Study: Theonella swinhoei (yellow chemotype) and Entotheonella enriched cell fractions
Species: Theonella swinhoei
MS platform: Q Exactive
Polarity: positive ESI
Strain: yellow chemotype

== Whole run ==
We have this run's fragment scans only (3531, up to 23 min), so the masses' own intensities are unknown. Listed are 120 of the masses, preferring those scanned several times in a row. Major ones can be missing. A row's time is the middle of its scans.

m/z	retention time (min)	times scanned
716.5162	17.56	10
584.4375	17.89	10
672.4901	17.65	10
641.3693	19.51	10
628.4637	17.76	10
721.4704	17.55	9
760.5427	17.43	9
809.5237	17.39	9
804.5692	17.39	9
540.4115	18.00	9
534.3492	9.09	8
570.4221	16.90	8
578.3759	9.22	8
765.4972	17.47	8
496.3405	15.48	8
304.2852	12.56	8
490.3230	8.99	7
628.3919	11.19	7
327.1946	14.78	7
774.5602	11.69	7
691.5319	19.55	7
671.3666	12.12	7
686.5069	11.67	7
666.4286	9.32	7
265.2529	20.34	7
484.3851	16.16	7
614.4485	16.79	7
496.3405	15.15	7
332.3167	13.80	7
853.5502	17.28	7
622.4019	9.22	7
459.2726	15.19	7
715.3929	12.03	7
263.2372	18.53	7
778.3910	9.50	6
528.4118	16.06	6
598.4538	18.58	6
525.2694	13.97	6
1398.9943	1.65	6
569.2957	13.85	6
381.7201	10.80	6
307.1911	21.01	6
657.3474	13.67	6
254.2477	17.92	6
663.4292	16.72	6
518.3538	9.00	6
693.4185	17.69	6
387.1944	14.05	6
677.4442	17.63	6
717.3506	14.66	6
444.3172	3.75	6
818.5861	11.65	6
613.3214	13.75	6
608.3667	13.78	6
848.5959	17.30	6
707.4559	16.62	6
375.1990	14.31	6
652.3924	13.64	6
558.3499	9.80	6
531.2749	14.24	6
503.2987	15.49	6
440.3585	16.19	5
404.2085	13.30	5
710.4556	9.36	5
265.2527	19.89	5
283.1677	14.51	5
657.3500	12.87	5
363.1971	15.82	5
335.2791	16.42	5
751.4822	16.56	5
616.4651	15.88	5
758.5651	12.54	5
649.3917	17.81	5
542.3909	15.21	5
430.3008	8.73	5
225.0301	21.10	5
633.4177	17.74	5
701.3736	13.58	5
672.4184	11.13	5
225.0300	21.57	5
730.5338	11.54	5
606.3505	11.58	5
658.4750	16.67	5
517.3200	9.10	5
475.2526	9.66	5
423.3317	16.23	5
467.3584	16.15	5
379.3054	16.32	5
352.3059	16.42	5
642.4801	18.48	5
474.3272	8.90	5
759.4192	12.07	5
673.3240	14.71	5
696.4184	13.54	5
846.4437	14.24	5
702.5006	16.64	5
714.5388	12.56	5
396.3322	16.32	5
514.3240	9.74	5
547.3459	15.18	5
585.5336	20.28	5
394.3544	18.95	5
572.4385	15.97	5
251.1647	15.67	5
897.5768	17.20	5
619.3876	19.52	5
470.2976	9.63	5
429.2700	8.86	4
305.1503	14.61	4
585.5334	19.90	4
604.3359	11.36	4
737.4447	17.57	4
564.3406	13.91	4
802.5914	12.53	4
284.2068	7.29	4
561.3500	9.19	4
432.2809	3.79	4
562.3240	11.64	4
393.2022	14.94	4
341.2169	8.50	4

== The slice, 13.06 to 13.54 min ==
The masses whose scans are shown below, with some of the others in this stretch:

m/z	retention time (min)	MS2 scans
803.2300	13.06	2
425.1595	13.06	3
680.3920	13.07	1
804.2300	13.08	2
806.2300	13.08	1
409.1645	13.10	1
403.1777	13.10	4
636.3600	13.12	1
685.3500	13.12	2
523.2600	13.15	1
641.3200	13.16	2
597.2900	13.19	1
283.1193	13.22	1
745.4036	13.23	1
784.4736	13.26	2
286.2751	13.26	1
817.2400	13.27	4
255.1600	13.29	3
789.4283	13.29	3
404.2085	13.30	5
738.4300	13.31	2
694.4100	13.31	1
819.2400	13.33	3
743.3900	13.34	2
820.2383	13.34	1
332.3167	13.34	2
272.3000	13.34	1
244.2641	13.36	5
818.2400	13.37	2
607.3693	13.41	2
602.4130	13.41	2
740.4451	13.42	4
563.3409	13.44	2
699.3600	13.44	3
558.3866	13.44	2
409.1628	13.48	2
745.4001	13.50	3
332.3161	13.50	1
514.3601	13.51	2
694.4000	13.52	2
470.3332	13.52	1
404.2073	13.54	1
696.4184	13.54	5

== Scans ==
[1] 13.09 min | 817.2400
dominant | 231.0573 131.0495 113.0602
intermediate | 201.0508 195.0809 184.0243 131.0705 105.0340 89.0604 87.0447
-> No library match. Formula: undetermined. Fragments with one fitting formula: 113.0602 C6H9O2+, 89.0604 C4H9O2+, 87.0447 C4H7O2+. Possible markers: 89.0604 (polyethylene glycol unit).

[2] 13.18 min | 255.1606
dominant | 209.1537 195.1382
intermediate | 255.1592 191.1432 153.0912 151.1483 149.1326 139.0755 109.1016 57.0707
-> Likely formula C14H22O4 ([M+H]+, ion C14H23O4+).
Peak assignments: 255.1592: precursor; 209.1537: C13H21O2+ (loss of CH2O2); 195.1382: C12H19O2+ (loss of C2H4O2); 191.1432: C13H19O+ (loss of CH2O2 + H2O); 153.0912: C9H13O2+; 151.1483: C11H19+; 149.1326: C11H17+; 139.0755: C8H11O2+; 109.1016: C8H13+; 57.0707: C4H9+

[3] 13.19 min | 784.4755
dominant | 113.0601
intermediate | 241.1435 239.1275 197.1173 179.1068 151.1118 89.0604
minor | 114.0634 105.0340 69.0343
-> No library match. Formula: undetermined. Fragments with one fitting formula: 89.0604 C4H9O2+, 69.0343 C4H5O+. Possible markers: 89.0604 (polyethylene glycol unit).

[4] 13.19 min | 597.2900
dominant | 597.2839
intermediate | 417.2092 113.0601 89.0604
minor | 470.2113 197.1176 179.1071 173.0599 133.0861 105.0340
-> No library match. Tentative formulas, best first: C28H46NaO12+, score 0.09. Fragments with one fitting formula: 89.0604 C4H9O2+. Possible markers: 89.0604 (polyethylene glycol unit).

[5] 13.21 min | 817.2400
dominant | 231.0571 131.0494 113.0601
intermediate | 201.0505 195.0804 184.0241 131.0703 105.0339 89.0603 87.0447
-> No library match. Formula: undetermined. Fragments with one fitting formula: 89.0603 C4H9O2+, 87.0447 C4H7O2+. Possible markers: 89.0603 (polyethylene glycol unit).

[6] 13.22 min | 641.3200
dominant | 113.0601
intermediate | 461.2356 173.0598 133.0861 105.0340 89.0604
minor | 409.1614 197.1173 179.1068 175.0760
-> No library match. Formula: undetermined. Fragments with one fitting formula: 113.0601 C6H9O2+, 89.0604 C4H9O2+. Possible markers: 89.0604 (polyethylene glycol unit).

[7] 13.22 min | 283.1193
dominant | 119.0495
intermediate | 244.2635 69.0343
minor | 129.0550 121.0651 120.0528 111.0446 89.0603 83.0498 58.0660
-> Likely formula C14H18O6 ([M+H]+, ion C14H19O6+).
Peak assignments: 129.0550: C6H9O3+; 121.0651: C8H9O+; 119.0495: C8H7O+; 111.0446: C6H7O2+; 89.0603: C4H9O2+; 83.0498: C5H7O+; 69.0343: C4H5O+

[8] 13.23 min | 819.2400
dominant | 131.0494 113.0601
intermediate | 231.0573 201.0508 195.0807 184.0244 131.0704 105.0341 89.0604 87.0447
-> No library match. Formula: undetermined. Fragments with one fitting formula: 113.0601 C6H9O2+, 89.0604 C4H9O2+, 87.0447 C4H7O2+. Possible markers: 89.0604 (polyethylene glycol unit).

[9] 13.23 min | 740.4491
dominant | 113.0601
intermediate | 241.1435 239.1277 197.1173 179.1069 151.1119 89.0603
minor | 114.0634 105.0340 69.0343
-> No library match. Formula: undetermined. Fragments with one fitting formula: 89.0603 C4H9O2+, 69.0343 C4H5O+. Possible markers: 89.0603 (polyethylene glycol unit).

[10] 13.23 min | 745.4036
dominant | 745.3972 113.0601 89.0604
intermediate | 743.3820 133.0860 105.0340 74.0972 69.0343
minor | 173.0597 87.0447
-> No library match. Formula: undetermined. Fragments with one fitting formula: 89.0604 C4H9O2+, 87.0447 C4H7O2+, 74.0972 C4H12N+, 69.0343 C4H5O+. Possible markers: 89.0604 (polyethylene glycol unit).

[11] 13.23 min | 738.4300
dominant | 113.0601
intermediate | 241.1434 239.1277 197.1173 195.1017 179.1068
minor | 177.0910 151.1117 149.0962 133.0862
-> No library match. Tentative formulas, best first: C35H64NO15+, score 0.30.

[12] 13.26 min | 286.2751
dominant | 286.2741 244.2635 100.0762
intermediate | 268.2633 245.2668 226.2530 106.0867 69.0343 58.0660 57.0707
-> The ion is C17H36NO2+.
Peak assignments: 286.2741: precursor; 268.2633: C17H34NO+ (loss of H2O); 244.2635: C15H34NO+ (loss of C2H2O); 226.2530: C15H32N+ (loss of C2H4O2); 106.0867: C4H12NO2+; 100.0762: C5H10NO+; 69.0343: C4H5O+; 58.0660: C3H8N+; 57.0707: C4H9+

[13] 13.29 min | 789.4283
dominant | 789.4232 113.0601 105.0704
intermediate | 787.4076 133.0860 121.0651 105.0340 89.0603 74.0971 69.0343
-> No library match. Formula: undetermined. Fragments with one fitting formula: 105.0704 C8H9+, 89.0603 C4H9O2+, 74.0971 C4H12N+, 69.0343 C4H5O+. Possible markers: 89.0603 (polyethylene glycol unit).

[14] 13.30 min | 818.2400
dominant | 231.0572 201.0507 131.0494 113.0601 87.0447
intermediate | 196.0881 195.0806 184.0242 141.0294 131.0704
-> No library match. Formula: undetermined. Fragments with one fitting formula: 141.0294 C5H5N2O3+, 87.0447 C4H7O2+.

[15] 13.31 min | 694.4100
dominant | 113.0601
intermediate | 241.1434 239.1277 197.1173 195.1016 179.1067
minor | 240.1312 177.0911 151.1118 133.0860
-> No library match. Tentative formulas, best first: C44H56NO6+, score 0.23.

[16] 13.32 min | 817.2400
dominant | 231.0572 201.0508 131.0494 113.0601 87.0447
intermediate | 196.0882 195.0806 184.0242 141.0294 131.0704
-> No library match. Formula: undetermined. Fragments with one fitting formula: 141.0294 C5H5N2O3+, 87.0447 C4H7O2+.

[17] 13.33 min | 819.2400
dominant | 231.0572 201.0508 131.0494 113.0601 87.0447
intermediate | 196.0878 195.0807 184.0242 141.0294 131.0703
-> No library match. Formula: undetermined. Fragments with one fitting formula: 141.0294 C5H5N2O3+, 87.0447 C4H7O2+.

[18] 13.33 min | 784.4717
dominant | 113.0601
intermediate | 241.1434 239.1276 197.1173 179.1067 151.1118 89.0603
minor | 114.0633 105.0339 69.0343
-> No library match. Formula: undetermined. Fragments with one fitting formula: 89.0603 C4H9O2+, 69.0343 C4H5O+.

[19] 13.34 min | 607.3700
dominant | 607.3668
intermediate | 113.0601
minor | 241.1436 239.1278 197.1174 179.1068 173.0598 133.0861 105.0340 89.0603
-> Likely formula C28H56O12 ([M+Na]+, ion C28H56NaO12+). This ion alone may not settle the call.
Peak assignments: 607.3668: precursor; 241.1436: C13H21O4+; 239.1278: C13H19O4+; 197.1174: C11H17O3+; 179.1068: C11H15O2+; 173.0598: C11H9O2+; 113.0601: C6H9O2+; 105.0340: C7H5O+; 89.0603: C4H9O2+

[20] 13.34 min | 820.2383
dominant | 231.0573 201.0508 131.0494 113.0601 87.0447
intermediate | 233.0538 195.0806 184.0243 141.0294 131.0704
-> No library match. Formula: undetermined. Fragments with one fitting formula: 141.0294 C5H5N2O3+, 87.0447 C4H7O2+.

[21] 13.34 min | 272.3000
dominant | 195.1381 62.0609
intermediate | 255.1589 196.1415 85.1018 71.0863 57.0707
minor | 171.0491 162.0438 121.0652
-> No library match. Formula: undetermined. Fragments with one fitting formula: 71.0863 C5H11+, 62.0609 C2H8NO+, 57.0707 C4H9+.

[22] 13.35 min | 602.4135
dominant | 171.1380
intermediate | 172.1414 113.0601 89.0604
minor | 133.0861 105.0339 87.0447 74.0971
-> Elutes with scan 19, and together they fit one molecule, C28H56O12, as [M+Na]+ there and [M+NH4]+ here. The ion is then C28H60NO12+.
Chance of each structure for C28H56O12 [M+NH4]+: CCCCCCCC(=O)OCCOCCOCCOCCOCCOCCOCCOCCOCCOCCO, p=0.45; CCCCC(CC)C(=O)OCCOCCOCCOCCOCCOCCOCCOCCOCCOCCO, p=0.22; none of these, p=0.33
Peak assignments: 171.1380: C10H19O2+; 113.0601: C6H9O2+; 105.0339: C7H5O+; 89.0604: C4H9O2+

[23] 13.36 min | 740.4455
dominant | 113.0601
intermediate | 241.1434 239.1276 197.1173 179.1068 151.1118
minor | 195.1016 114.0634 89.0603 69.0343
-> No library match. Tentative formulas, best first: C35H66NO15+, score 0.25. Fragments with one fitting formula: 89.0603 C4H9O2+, 69.0343 C4H5O+.

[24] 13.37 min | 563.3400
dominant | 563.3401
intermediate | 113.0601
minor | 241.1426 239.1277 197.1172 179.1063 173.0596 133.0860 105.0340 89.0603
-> Likely formula C26H52O11 ([M+Na]+, ion C26H52NaO11+). This ion alone may not settle the call.
Peak assignments: 563.3401: precursor; 241.1426: C11H22NaO4+; 197.1172: C11H17O3+; 173.0596: C11H9O2+; 113.0601: C6H9O2+; 105.0340: C7H5O+; 89.0603: C4H9O2+

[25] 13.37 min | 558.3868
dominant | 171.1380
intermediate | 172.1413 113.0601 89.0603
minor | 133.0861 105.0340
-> Comes out with scan 24, and the two masses fit one molecule, C26H52O11, as [M+Na]+ there and [M+NH4]+ here. The ion is then C26H56NO11+.
Chance of each structure for C26H52O11 [M+NH4]+: CCCCC(CC)C(=O)OCCOCCOCCOCCOCCOCCOCCOCCOCCO, p=0.26; CCCCCCCC(=O)OCCOCCOCCOCCOCCOCCOCCOCCOCCO, p=0.18; none of these, p=0.56
Peak assignments: 171.1380: C10H19O2+; 113.0601: C6H9O2+; 105.0340: C7H5O+; 89.0603: C4H9O2+

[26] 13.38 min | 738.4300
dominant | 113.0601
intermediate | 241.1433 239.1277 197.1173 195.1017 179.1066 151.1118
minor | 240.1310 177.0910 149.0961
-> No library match. Tentative formulas, best first: C35H64NO15+, score 0.19.

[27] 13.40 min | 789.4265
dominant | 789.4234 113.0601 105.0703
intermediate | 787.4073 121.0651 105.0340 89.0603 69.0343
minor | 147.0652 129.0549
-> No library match. Formula: undetermined. Fragments with one fitting formula: 105.0703 C8H9+, 89.0603 C4H9O2+, 69.0343 C4H5O+. Possible markers: 89.0603 (polyethylene glycol unit).

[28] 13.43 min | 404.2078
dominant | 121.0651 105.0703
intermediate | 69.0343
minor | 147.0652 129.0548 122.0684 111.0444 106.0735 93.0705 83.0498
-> Likely formula C22H26O6 ([M+NH4]+, ion C22H30NO6+).
Chance of each structure for C22H26O6 [M+NH4]+: Cc1ccc(C2OC3COC(c4ccc(C)cc4)OC3C(C(O)CO)O2)cc1, p=0.29; Cc1ccc(C2OCC(C(O)C(O)C3COC(c4ccc(C)cc4)O3)O2)cc1, p=0.09; Cc1ccccc1C1OC2COC(c3ccccc3C)OC2C(C(O)CO)O1, p=0.04; Cc1ccc(C2OCC(C3OC(c4ccc(C)cc4)OC3C(O)CO)O2)cc1, p=0.03; none of these, p=0.55
Peak assignments: 147.0652: C6H11O4+; 129.0548: C6H9O3+; 121.0651: C8H9O+; 111.0444: C6H7O2+; 105.0703: C8H9+; 93.0705: C7H9+; 83.0498: C5H7O+; 69.0343: C4H5O+

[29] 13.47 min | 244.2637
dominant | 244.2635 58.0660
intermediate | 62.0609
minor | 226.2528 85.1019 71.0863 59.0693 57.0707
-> Likely formula C15H33NO ([M+H]+, ion C15H34NO+).
Peak assignments: 244.2635: precursor; 226.2528: C15H32N+ (loss of H2O); 85.1019: C6H13+; 71.0863: C5H11+; 62.0609: C2H8NO+; 58.0660: C3H8N+; 57.0707: C4H9+

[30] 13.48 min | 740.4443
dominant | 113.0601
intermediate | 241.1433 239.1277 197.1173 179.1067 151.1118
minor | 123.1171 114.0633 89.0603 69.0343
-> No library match. Formula: undetermined. Fragments with one fitting formula: 123.1171 C9H15+, 89.0603 C4H9O2+, 69.0343 C4H5O+.

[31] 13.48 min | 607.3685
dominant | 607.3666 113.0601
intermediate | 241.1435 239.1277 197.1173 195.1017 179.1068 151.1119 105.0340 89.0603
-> Best ion formula, uncertain: C28H56NaO12+. This ion alone may not settle the call.
Peak assignments: 607.3666: precursor; 241.1435: C13H21O4+; 239.1277: C13H19O4+; 197.1173: C11H17O3+; 195.1017: C11H15O3+; 179.1068: C11H15O2+; 151.1119: C10H15O+; 113.0601: C6H9O2+; 105.0340: C7H5O+; 89.0603: C4H9O2+

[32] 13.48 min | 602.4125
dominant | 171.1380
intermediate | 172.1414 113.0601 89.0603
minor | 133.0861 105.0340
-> Comes out with scan 19, and together they fit one molecule, C28H56O12, as [M+Na]+ there and [M+NH4]+ here. That would make the ion C28H60NO12+.
Chance of each structure for C28H56O12 [M+NH4]+: CCCCCCCC(=O)OCCOCCOCCOCCOCCOCCOCCOCCOCCOCCO, p=0.33; CCCCC(CC)C(=O)OCCOCCOCCOCCOCCOCCOCCOCCOCCOCCO, p=0.16; none of these, p=0.51
Peak assignments: 171.1380: C10H19O2+; 113.0601: C6H9O2+; 105.0340: C7H5O+; 89.0603: C4H9O2+

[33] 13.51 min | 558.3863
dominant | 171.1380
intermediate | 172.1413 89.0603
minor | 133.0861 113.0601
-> Appears at about the same time as scan 24, and the two masses fit one molecule, C26H52O11, as [M+Na]+ there and [M+NH4]+ here. Likely CCCCCCCC(=O)OCCOCCOCCOCCOCCOCCOCCOCCOCCO (C26H52O11, [M+NH4]+). Likely class: Fatty Acyls.
Chance of each structure for C26H52O11 [M+NH4]+: CCCCCCCC(=O)OCCOCCOCCOCCOCCOCCOCCOCCOCCO, p=0.73; CCCCC(CC)C(=O)OCCOCCOCCOCCOCCOCCOCCOCCOCCO, p=0.05; none of these, p=0.22
Peak assignments: 171.1380: C10H19O2+ from *CCOC(=O)CCCCCCC; 113.0601: C6H9O2+; 89.0603: C4H9O2+ from *CCOCCO

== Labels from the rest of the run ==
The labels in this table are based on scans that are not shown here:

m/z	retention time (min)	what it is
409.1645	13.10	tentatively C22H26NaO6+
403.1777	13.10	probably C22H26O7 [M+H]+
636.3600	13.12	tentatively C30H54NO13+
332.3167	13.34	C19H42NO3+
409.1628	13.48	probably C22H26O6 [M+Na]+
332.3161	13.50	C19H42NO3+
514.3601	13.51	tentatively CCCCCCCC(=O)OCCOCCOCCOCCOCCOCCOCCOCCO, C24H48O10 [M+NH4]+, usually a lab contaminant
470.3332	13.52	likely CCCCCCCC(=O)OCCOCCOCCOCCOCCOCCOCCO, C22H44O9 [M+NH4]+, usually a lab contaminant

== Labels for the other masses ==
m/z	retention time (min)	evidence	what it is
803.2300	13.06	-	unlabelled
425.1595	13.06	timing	probably [M+Na]+ of the molecule that gives 403.1777 (C22H26O7)
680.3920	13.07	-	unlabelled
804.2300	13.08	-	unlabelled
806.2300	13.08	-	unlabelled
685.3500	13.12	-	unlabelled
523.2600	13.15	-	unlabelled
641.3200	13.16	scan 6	unlabelled
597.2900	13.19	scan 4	unlabelled
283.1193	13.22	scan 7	probably C14H18O6 [M+H]+
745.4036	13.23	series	likely an ethoxylated polymer, one of a series with steps of C2H4O
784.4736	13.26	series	likely an ethoxylated polymer, one of a series with steps of C2H4O
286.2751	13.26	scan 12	C17H36NO2+
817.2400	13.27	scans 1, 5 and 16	unlabelled
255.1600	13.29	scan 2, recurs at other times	probably C14H22O4 [M+H]+ (perhaps background, or a peak's tail)
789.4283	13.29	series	likely an ethoxylated polymer, one of a series with steps of C2H4O
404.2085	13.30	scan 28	probably C22H26O6 [M+NH4]+
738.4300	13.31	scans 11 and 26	unlabelled
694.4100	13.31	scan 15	unlabelled
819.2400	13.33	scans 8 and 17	unlabelled
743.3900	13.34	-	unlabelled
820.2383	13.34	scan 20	unlabelled
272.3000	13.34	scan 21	unlabelled
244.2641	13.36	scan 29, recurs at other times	probably C15H33NO [M+H]+ (perhaps background, or a peak's tail)
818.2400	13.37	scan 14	unlabelled
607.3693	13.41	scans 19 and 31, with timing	probably [M+Na]+ of the molecule that gives 602.4130 (C28H56O12)
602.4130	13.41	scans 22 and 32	probably C28H56O12 [M+NH4]+
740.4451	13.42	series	likely an ethoxylated polymer, one of a series with steps of C2H4O
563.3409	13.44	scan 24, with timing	probably [M+Na]+ of the molecule that gives 558.3866 (likely CCCCCCCC(=O)OCCOCCOCCOCCOCCOCCOCCOCCOCCO), usually a lab contaminant
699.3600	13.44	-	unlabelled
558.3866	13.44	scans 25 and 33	likely CCCCCCCC(=O)OCCOCCOCCOCCOCCOCCOCCOCCOCCO, C26H52O11 [M+NH4]+, usually a lab contaminant
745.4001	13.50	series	likely an ethoxylated polymer, one of a series with steps of C2H4O
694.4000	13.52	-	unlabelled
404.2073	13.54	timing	probably [M+NH4]+ of the molecule that gives 409.1628 (C22H26O6)
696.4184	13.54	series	likely an ethoxylated polymer, one of a series with steps of C2H4O

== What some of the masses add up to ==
- At 13.10 min, 2 masses probably come from one molecule, C22H26O7: 403.1777 [M+H]+ and 425.1595 [M+Na]+.
- At 13.41 min, 2 masses probably come from one molecule, C28H56O12: 602.4130 [M+NH4]+ and 607.3693 [M+Na]+.
- At 13.44 min, 2 masses probably come from one molecule, likely CCCCCCCC(=O)OCCOCCOCCOCCOCCOCCOCCOCCOCCO (C26H52O11), usually a lab contaminant: 558.3866 [M+NH4]+ and 563.3409 [M+Na]+.
- At 13.48 min, 2 masses probably come from one molecule, C22H26O6: 409.1628 [M+Na]+ and 404.2073 [M+NH4]+.